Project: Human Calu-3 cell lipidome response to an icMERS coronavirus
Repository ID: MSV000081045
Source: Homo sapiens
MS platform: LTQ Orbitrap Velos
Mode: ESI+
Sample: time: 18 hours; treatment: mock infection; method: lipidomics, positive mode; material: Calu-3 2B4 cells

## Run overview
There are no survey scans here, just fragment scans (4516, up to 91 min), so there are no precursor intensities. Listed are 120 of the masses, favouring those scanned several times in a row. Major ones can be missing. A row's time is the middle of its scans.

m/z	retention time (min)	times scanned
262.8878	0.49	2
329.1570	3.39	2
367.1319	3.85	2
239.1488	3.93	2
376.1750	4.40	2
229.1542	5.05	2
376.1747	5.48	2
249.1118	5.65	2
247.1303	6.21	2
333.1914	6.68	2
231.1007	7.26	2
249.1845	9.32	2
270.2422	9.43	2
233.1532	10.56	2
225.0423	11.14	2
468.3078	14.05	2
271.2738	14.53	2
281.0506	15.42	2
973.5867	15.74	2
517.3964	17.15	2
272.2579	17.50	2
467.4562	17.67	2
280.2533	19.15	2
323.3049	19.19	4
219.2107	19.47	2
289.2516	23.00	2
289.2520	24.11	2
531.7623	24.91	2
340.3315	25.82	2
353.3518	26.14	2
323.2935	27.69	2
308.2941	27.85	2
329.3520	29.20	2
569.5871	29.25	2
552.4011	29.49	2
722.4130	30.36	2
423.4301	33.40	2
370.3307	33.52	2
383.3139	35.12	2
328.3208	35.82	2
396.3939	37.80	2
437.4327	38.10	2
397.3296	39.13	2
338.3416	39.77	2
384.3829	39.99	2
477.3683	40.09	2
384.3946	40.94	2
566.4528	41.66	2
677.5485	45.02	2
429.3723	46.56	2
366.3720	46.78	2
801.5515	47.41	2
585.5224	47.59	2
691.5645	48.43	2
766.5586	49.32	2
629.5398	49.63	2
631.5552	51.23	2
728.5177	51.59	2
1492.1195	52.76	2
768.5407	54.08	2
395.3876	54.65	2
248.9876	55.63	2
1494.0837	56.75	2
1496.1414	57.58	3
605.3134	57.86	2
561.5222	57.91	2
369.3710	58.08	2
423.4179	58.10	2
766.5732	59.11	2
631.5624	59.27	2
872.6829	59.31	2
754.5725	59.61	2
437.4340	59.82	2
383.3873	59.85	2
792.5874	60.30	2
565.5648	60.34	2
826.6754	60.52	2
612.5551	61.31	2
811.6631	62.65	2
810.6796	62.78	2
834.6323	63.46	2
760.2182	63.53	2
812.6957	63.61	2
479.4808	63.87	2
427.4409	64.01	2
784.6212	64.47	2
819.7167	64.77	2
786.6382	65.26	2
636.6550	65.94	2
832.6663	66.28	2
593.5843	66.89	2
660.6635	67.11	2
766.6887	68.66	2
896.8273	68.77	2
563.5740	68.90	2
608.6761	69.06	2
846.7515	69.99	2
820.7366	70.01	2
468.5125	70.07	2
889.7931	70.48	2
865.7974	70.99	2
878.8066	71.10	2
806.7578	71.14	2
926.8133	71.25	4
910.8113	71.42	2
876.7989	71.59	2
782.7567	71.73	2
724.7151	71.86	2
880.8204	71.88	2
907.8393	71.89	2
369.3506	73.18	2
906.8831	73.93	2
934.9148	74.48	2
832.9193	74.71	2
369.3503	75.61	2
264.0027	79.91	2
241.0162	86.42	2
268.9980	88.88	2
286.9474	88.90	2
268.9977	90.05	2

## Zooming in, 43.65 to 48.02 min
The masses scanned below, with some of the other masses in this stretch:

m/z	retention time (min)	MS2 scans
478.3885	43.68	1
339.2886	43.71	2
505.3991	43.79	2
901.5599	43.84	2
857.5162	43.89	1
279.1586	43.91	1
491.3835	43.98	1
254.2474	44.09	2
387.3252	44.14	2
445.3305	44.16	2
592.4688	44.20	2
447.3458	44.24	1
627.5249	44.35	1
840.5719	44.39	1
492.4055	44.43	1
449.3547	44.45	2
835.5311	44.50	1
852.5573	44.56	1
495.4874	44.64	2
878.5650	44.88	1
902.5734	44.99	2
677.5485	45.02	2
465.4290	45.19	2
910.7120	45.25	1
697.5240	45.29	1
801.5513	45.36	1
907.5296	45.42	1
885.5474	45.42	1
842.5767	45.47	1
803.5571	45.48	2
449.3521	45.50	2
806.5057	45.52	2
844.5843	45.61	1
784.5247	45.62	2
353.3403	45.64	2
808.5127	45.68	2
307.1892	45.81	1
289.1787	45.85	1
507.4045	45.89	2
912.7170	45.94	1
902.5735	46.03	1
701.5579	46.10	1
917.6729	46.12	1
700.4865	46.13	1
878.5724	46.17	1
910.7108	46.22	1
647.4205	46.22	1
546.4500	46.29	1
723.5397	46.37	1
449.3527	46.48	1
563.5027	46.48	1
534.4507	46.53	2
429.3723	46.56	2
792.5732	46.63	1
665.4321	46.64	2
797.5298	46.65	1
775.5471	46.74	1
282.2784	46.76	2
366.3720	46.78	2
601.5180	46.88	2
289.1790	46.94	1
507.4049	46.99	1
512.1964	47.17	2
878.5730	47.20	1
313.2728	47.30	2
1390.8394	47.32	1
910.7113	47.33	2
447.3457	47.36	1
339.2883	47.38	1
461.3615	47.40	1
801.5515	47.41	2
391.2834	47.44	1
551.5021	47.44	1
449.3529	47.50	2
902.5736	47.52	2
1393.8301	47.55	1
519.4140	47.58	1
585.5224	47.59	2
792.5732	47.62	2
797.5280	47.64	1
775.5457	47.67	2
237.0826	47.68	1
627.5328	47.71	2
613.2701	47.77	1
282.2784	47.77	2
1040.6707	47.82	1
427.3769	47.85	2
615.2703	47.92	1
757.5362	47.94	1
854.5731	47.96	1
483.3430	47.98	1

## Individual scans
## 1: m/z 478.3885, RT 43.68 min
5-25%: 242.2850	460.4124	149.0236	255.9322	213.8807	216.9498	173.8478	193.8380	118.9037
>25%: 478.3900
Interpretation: Best ion formula, uncertain: C29H52NO4+.

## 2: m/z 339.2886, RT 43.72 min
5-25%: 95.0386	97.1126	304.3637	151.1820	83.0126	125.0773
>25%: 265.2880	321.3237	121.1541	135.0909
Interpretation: Best ion formula, uncertain: C21H39O3+.

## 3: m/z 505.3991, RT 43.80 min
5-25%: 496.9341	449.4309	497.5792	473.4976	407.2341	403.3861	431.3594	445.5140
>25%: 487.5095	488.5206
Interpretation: Best ion formula, uncertain: C30H53N2O4+. A better scan would help confirm this.

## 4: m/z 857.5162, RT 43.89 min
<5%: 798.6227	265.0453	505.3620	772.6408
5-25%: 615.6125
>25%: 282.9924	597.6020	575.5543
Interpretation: Best ion formula, uncertain: C43H79NaO13P+. A better scan would help confirm this.

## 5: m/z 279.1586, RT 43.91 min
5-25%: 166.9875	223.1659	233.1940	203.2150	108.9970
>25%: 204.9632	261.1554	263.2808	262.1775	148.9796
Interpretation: The ion is C16H23O4+. A better scan would help confirm this. Some main peaks are unassigned, so the spectrum may be mixed.

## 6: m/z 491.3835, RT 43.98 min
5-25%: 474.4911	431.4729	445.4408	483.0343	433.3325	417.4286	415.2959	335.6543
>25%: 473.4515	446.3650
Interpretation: Best ion formula, uncertain: C29H51N2O4+. A better scan would help confirm this.

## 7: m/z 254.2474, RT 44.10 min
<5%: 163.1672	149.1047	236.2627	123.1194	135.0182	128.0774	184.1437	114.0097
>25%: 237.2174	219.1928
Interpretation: The ion is C16H32NO+. A better scan would help confirm this.

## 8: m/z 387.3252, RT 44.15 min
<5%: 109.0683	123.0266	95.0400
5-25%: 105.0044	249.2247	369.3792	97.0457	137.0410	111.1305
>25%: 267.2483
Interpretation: The ion is C26H43O2+. A better scan would help confirm this. Some main peaks are unassigned, so the spectrum may be mixed.

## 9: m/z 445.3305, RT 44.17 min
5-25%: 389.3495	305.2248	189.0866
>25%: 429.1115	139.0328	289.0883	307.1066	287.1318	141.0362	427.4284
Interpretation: Best ion formula, uncertain: C28H45O4+. A better scan would help confirm this. Some main peaks are unassigned, so the spectrum may be mixed.

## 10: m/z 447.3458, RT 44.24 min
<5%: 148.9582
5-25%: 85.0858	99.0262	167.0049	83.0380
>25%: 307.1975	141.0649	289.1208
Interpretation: Best ion formula, uncertain: C28H47O4+. A better scan would help confirm this. Some main peaks are unassigned, so the spectrum may be mixed.

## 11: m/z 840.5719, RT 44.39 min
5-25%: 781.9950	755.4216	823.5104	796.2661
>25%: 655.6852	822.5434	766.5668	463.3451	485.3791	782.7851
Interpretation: Best ion formula, uncertain: C46H83NO10P+.

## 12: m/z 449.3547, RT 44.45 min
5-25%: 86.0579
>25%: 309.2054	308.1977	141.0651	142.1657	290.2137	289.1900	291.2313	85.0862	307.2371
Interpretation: Low-mass fragments fit 141.0651 C6H9N2O2+. No confident formula. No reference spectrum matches.

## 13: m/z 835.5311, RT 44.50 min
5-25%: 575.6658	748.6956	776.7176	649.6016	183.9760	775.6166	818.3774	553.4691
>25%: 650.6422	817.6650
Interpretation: Best ion formula, uncertain: C43H80O13P+. This ion alone may not settle the call. Some main peaks are unassigned, so the spectrum may be mixed.

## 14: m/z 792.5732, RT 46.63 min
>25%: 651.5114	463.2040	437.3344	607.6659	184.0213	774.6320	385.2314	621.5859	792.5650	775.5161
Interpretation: Best ion formula, uncertain: C42H83NO10P+.

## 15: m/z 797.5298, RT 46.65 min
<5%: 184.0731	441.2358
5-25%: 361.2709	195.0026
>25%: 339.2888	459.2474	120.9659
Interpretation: Best ion formula, uncertain: C42H79NaO10P+.
Peaks:
- 195.0026 C3H9NaO6P+
- 339.2888 C21H39O3+
- 361.2709 C21H38NaO3+
- 459.2474 C21H41NaO7P+

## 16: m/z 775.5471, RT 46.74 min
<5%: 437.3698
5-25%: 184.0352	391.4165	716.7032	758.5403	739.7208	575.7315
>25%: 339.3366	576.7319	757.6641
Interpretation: Best ion formula, uncertain: C42H80O10P+. A better scan would help confirm this. Some main peaks are unassigned, so the spectrum may be mixed.

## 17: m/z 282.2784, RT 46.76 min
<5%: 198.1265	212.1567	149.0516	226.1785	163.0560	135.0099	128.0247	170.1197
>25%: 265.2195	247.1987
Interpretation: Best ion formula, uncertain: C18H36NO+. Some main peaks are unassigned, so the spectrum may be mixed.

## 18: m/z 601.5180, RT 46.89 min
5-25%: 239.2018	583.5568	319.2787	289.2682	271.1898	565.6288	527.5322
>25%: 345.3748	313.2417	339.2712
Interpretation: The ion is C39H69O4+. A better scan would help confirm this.

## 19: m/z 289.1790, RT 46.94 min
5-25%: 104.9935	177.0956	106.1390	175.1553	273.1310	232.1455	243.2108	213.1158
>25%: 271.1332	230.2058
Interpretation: Best ion formula, uncertain: C18H25O3+. A better scan would help confirm this. Some main peaks are unassigned, so the spectrum may be mixed.

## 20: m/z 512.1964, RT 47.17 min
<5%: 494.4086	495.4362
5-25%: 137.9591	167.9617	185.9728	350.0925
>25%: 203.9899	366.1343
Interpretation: Tentatively globo-H, CC(=O)NC1C(O)OC(CO)C(O)C1OC1OC(CO)C(O)C(O)C1OC1OC(C)C(O)C(O)C1O or a related isomer (C20H35NO15, [M+H-H2O]+). Estimated probability 0.52. Likely class: Organooxygen compounds. A better scan would help confirm this.
Candidates for C20H35NO15 [M+H-H2O]+, with the chance of each:
- globo-H, CC(=O)NC1C(O)OC(CO)C(O)C1OC1OC(CO)C(O)C(O)C1OC1OC(C)C(O)C(O)C1O: 28%
- Glycan Le-X Trisaccharide, CC(=O)NC1C(O)OC(CO)C(OC2OC(CO)C(O)C(O)C2O)C1OC1OC(C)C(O)C(O)C1O: 7%
- Glycan Le-A Trisaccharide, CC(=O)NC1C(O)OC(CO)C(OC2OC(C)C(O)C(O)C2O)C1OC1OC(CO)C(O)C(O)C1O: 5%
- other: 60%
Peaks:
- 203.9899 C6H4O8+•
- 350.0925 C9H20NO13+

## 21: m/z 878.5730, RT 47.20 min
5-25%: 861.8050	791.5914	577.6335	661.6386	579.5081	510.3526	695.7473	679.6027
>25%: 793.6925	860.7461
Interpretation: Best ion formula, uncertain: C45H85NO13P+. This ion alone may not settle the call. Some main peaks are unassigned, so the spectrum may be mixed.

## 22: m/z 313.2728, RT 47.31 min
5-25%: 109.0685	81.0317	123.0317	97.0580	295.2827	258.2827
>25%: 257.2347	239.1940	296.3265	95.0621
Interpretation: The ion is C19H37O3+. A better scan would help confirm this.

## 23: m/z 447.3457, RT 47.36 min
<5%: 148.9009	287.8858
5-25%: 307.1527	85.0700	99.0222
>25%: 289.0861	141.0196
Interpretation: Best ion formula, uncertain: C28H47O4+. A better scan would help confirm this. Some main peaks are unassigned, so the spectrum may be mixed.

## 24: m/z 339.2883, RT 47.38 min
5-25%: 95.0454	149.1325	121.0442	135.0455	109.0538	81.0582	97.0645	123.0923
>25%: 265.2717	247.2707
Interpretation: The ion is C21H39O3+. A better scan would help confirm this.

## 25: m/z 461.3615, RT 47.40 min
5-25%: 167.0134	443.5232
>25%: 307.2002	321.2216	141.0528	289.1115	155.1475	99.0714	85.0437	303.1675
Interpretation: The ion is C29H49O4+. A better scan would help confirm this. Some main peaks are unassigned, so the spectrum may be mixed.

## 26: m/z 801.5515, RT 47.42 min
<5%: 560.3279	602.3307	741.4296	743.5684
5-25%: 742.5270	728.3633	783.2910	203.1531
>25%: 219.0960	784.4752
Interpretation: Best ion formula, uncertain: C48H73N4O6+. This ion alone may not settle the call.

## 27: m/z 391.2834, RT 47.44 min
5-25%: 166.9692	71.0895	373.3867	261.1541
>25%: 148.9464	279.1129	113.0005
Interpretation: Best ion formula, uncertain: C24H39O4+. A better scan would help confirm this. Some main peaks are unassigned, so the spectrum may be mixed.

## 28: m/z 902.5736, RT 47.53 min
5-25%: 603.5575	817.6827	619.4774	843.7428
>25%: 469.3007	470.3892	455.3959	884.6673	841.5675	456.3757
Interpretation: Best ion formula, uncertain: C47H85NO13P+. Estimated probability 0.53.
Peaks:
- 619.4774 C34H67O9+

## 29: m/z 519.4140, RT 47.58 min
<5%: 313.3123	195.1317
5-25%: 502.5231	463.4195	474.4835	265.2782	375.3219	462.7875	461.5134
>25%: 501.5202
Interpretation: Best ion formula, uncertain: C31H55N2O4+. A better scan would help confirm this. Some main peaks are unassigned, so the spectrum may be mixed.

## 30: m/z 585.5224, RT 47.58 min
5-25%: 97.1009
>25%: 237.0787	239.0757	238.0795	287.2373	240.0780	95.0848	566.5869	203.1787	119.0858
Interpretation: Best ion formula, uncertain: C39H69O3+. A better scan would help confirm this.

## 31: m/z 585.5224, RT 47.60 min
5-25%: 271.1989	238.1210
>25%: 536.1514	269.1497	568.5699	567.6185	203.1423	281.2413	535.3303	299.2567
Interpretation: Best ion formula, uncertain: C39H69O3+. A better scan would help confirm this. Some main peaks are unassigned, so the spectrum may be mixed.

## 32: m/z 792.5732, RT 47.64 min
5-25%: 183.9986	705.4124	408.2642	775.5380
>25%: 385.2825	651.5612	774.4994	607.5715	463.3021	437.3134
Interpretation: C42H83NO10P+; most likely C42H82NO10P as [M+H]+. No structure assigned.

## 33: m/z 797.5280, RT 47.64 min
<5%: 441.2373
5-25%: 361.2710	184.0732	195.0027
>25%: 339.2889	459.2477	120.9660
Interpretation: Best ion formula, uncertain: C42H79NaO10P+.
Peaks:
- 195.0027 C3H9NaO6P+
- 339.2889 C21H39O3+
- 361.2710 C21H38NaO3+
- 459.2477 C21H41NaO7P+

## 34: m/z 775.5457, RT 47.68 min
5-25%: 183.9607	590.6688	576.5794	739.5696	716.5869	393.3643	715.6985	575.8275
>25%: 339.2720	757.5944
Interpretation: Best ion formula, uncertain: C42H80O10P+. A better scan would help confirm this. Some main peaks are unassigned, so the spectrum may be mixed.

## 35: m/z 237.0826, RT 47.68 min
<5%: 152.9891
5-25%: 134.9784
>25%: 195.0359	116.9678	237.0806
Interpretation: Reads as inorganic or metal-containing ion. Estimated probability 0.93.

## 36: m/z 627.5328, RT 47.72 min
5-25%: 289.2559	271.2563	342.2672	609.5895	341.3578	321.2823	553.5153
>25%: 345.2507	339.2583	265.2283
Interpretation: The ion is C41H71O4+. A better scan would help confirm this.

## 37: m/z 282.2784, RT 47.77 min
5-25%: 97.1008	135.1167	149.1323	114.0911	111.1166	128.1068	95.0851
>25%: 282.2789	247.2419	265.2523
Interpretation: A weak lead: FA 18:1 amide, C18H35NO, [M+H]+. Estimated probability 0.61.
Peaks:
- 95.0851 C7H11+
- 97.1008 C7H13+
- 111.1166 C8H15+
- 114.0911 C6H12NO+
- 128.1068 C7H14NO+
- 135.1167 C10H15+
- 149.1323 C11H17+
- 247.2419 C18H31+ (loss of H2O + NH3)
- 265.2523 C18H33O+ (loss of NH3)
- 282.2789 C18H36NO+ precursor

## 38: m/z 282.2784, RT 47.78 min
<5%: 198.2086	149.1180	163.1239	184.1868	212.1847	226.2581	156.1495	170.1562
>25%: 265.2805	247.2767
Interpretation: Best ion formula, uncertain: C18H36NO+. Some main peaks are unassigned, so the spectrum may be mixed.

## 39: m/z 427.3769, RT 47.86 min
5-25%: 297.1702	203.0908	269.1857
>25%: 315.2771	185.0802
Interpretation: The ion is C26H51O4+. A better scan would help confirm this. Some main peaks are unassigned, so the spectrum may be mixed.

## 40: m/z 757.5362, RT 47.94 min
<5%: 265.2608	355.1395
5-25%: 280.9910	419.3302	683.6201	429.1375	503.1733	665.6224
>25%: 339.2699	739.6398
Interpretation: Best ion formula, uncertain: C42H78O9P+. A better scan would help confirm this.

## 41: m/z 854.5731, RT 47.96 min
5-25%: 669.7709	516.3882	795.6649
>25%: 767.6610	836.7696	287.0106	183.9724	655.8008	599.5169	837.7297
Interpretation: Best ion formula, uncertain: C43H85NO13P+. This ion alone may not settle the call. Some main peaks are unassigned, so the spectrum may be mixed.

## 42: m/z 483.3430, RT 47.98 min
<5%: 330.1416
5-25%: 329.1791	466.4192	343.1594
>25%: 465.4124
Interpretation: The ion is C29H48NaO4+. A better scan would help confirm this.

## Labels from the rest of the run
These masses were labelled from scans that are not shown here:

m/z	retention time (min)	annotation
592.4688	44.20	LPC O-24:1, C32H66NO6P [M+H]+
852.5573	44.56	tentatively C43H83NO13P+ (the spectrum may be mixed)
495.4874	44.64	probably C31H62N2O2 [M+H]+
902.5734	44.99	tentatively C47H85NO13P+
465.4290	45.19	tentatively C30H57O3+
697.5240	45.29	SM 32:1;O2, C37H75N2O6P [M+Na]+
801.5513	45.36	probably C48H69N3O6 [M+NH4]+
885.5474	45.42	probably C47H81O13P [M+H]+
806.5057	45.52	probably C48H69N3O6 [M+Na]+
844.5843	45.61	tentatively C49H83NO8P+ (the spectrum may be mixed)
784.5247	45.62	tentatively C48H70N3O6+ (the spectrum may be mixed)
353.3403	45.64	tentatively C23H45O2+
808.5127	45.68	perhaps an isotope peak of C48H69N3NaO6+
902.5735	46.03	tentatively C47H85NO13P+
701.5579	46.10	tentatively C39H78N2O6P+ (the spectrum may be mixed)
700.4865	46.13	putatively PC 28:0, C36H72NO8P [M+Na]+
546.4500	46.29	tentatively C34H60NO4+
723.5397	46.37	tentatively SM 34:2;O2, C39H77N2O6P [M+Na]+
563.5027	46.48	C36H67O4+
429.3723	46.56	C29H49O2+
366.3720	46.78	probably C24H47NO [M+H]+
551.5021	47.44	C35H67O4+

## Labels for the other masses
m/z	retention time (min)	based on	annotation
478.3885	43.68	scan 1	tentatively C29H52NO4+
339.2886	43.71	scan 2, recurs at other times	tentatively C21H39O3+ (perhaps background, or a peak's tail)
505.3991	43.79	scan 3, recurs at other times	tentatively C30H53N2O4+ (perhaps background, or a peak's tail)
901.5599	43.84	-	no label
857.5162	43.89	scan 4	tentatively C43H79NaO13P+
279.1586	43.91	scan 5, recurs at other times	probably C16H23O4+ (the spectrum may be mixed) (perhaps background, or a peak's tail)
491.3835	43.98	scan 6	tentatively C29H51N2O4+
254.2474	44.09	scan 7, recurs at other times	probably C16H32NO+ (perhaps background, or a peak's tail)
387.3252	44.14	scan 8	probably C26H43O2+ (the spectrum may be mixed)
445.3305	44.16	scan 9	tentatively C28H45O4+ (the spectrum may be mixed)
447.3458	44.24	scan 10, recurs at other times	tentatively C28H47O4+ (the spectrum may be mixed) (perhaps background, or a peak's tail)
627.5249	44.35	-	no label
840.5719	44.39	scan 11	tentatively C46H83NO10P+
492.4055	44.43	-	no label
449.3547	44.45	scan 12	no label
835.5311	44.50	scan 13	tentatively C43H80O13P+ (the spectrum may be mixed)
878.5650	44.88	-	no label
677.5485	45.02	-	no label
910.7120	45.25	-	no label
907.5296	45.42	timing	probably [M+Na]+ of the molecule that gives 885.5474 (C47H81O13P)
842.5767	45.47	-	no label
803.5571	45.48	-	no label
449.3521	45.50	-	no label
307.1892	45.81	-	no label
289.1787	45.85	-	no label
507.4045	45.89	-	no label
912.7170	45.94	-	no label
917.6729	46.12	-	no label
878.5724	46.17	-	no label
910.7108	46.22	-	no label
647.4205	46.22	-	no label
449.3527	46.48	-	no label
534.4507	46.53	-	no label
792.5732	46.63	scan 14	tentatively C42H83NO10P+
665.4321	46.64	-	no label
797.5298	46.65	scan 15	tentatively C42H79NaO10P+
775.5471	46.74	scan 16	tentatively C42H80O10P+ (the spectrum may be mixed)
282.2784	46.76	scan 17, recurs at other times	tentatively C18H36NO+ (the spectrum may be mixed) (perhaps background, or a peak's tail)
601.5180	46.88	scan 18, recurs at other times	probably C39H69O4+ (perhaps background, or a peak's tail)
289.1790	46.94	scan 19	tentatively C18H25O3+ (the spectrum may be mixed)
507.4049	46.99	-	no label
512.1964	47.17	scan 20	tentatively globo-H or an isomer, C20H35NO15 [M+H-H2O]+
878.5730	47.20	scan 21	tentatively C45H85NO13P+ (the spectrum may be mixed)
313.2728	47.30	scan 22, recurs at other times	probably C19H37O3+ (perhaps background, or a peak's tail)
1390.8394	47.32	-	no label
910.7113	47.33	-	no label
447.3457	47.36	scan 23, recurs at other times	tentatively C28H47O4+ (the spectrum may be mixed) (perhaps background, or a peak's tail)
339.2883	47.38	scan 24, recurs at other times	probably C21H39O3+ (perhaps background, or a peak's tail)
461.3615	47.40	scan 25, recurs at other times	probably C29H49O4+ (the spectrum may be mixed) (perhaps background, or a peak's tail)
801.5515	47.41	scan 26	tentatively C48H73N4O6+
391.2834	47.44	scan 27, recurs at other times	tentatively C24H39O4+ (the spectrum may be mixed) (perhaps background, or a peak's tail)
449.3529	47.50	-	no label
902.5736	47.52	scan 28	tentatively C47H85NO13P+
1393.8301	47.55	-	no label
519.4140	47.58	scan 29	tentatively C31H55N2O4+ (the spectrum may be mixed)
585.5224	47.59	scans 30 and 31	tentatively C39H69O3+
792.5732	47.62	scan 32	probably C42H82NO10P [M+H]+
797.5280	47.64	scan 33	tentatively C42H79NaO10P+
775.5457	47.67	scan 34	tentatively C42H80O10P+ (the spectrum may be mixed)
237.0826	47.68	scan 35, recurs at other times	probably an inorganic or metal-containing ion (perhaps background, or a peak's tail)
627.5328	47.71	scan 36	probably C41H71O4+
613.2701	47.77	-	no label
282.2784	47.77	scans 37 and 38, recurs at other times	tentatively FA 18:1 amide, C18H35NO [M+H]+, usually a lab contaminant (perhaps background, or a peak's tail)
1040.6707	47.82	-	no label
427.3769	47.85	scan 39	probably C26H51O4+ (the spectrum may be mixed)
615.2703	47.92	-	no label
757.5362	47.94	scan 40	tentatively C42H78O9P+
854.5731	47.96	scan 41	tentatively C43H85NO13P+ (the spectrum may be mixed)
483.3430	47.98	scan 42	probably C29H48NaO4+

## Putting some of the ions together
- At 45.42 min, 2 masses probably come from one molecule, C47H81O13P: 885.5474 [M+H]+ and 907.5296 [M+Na]+.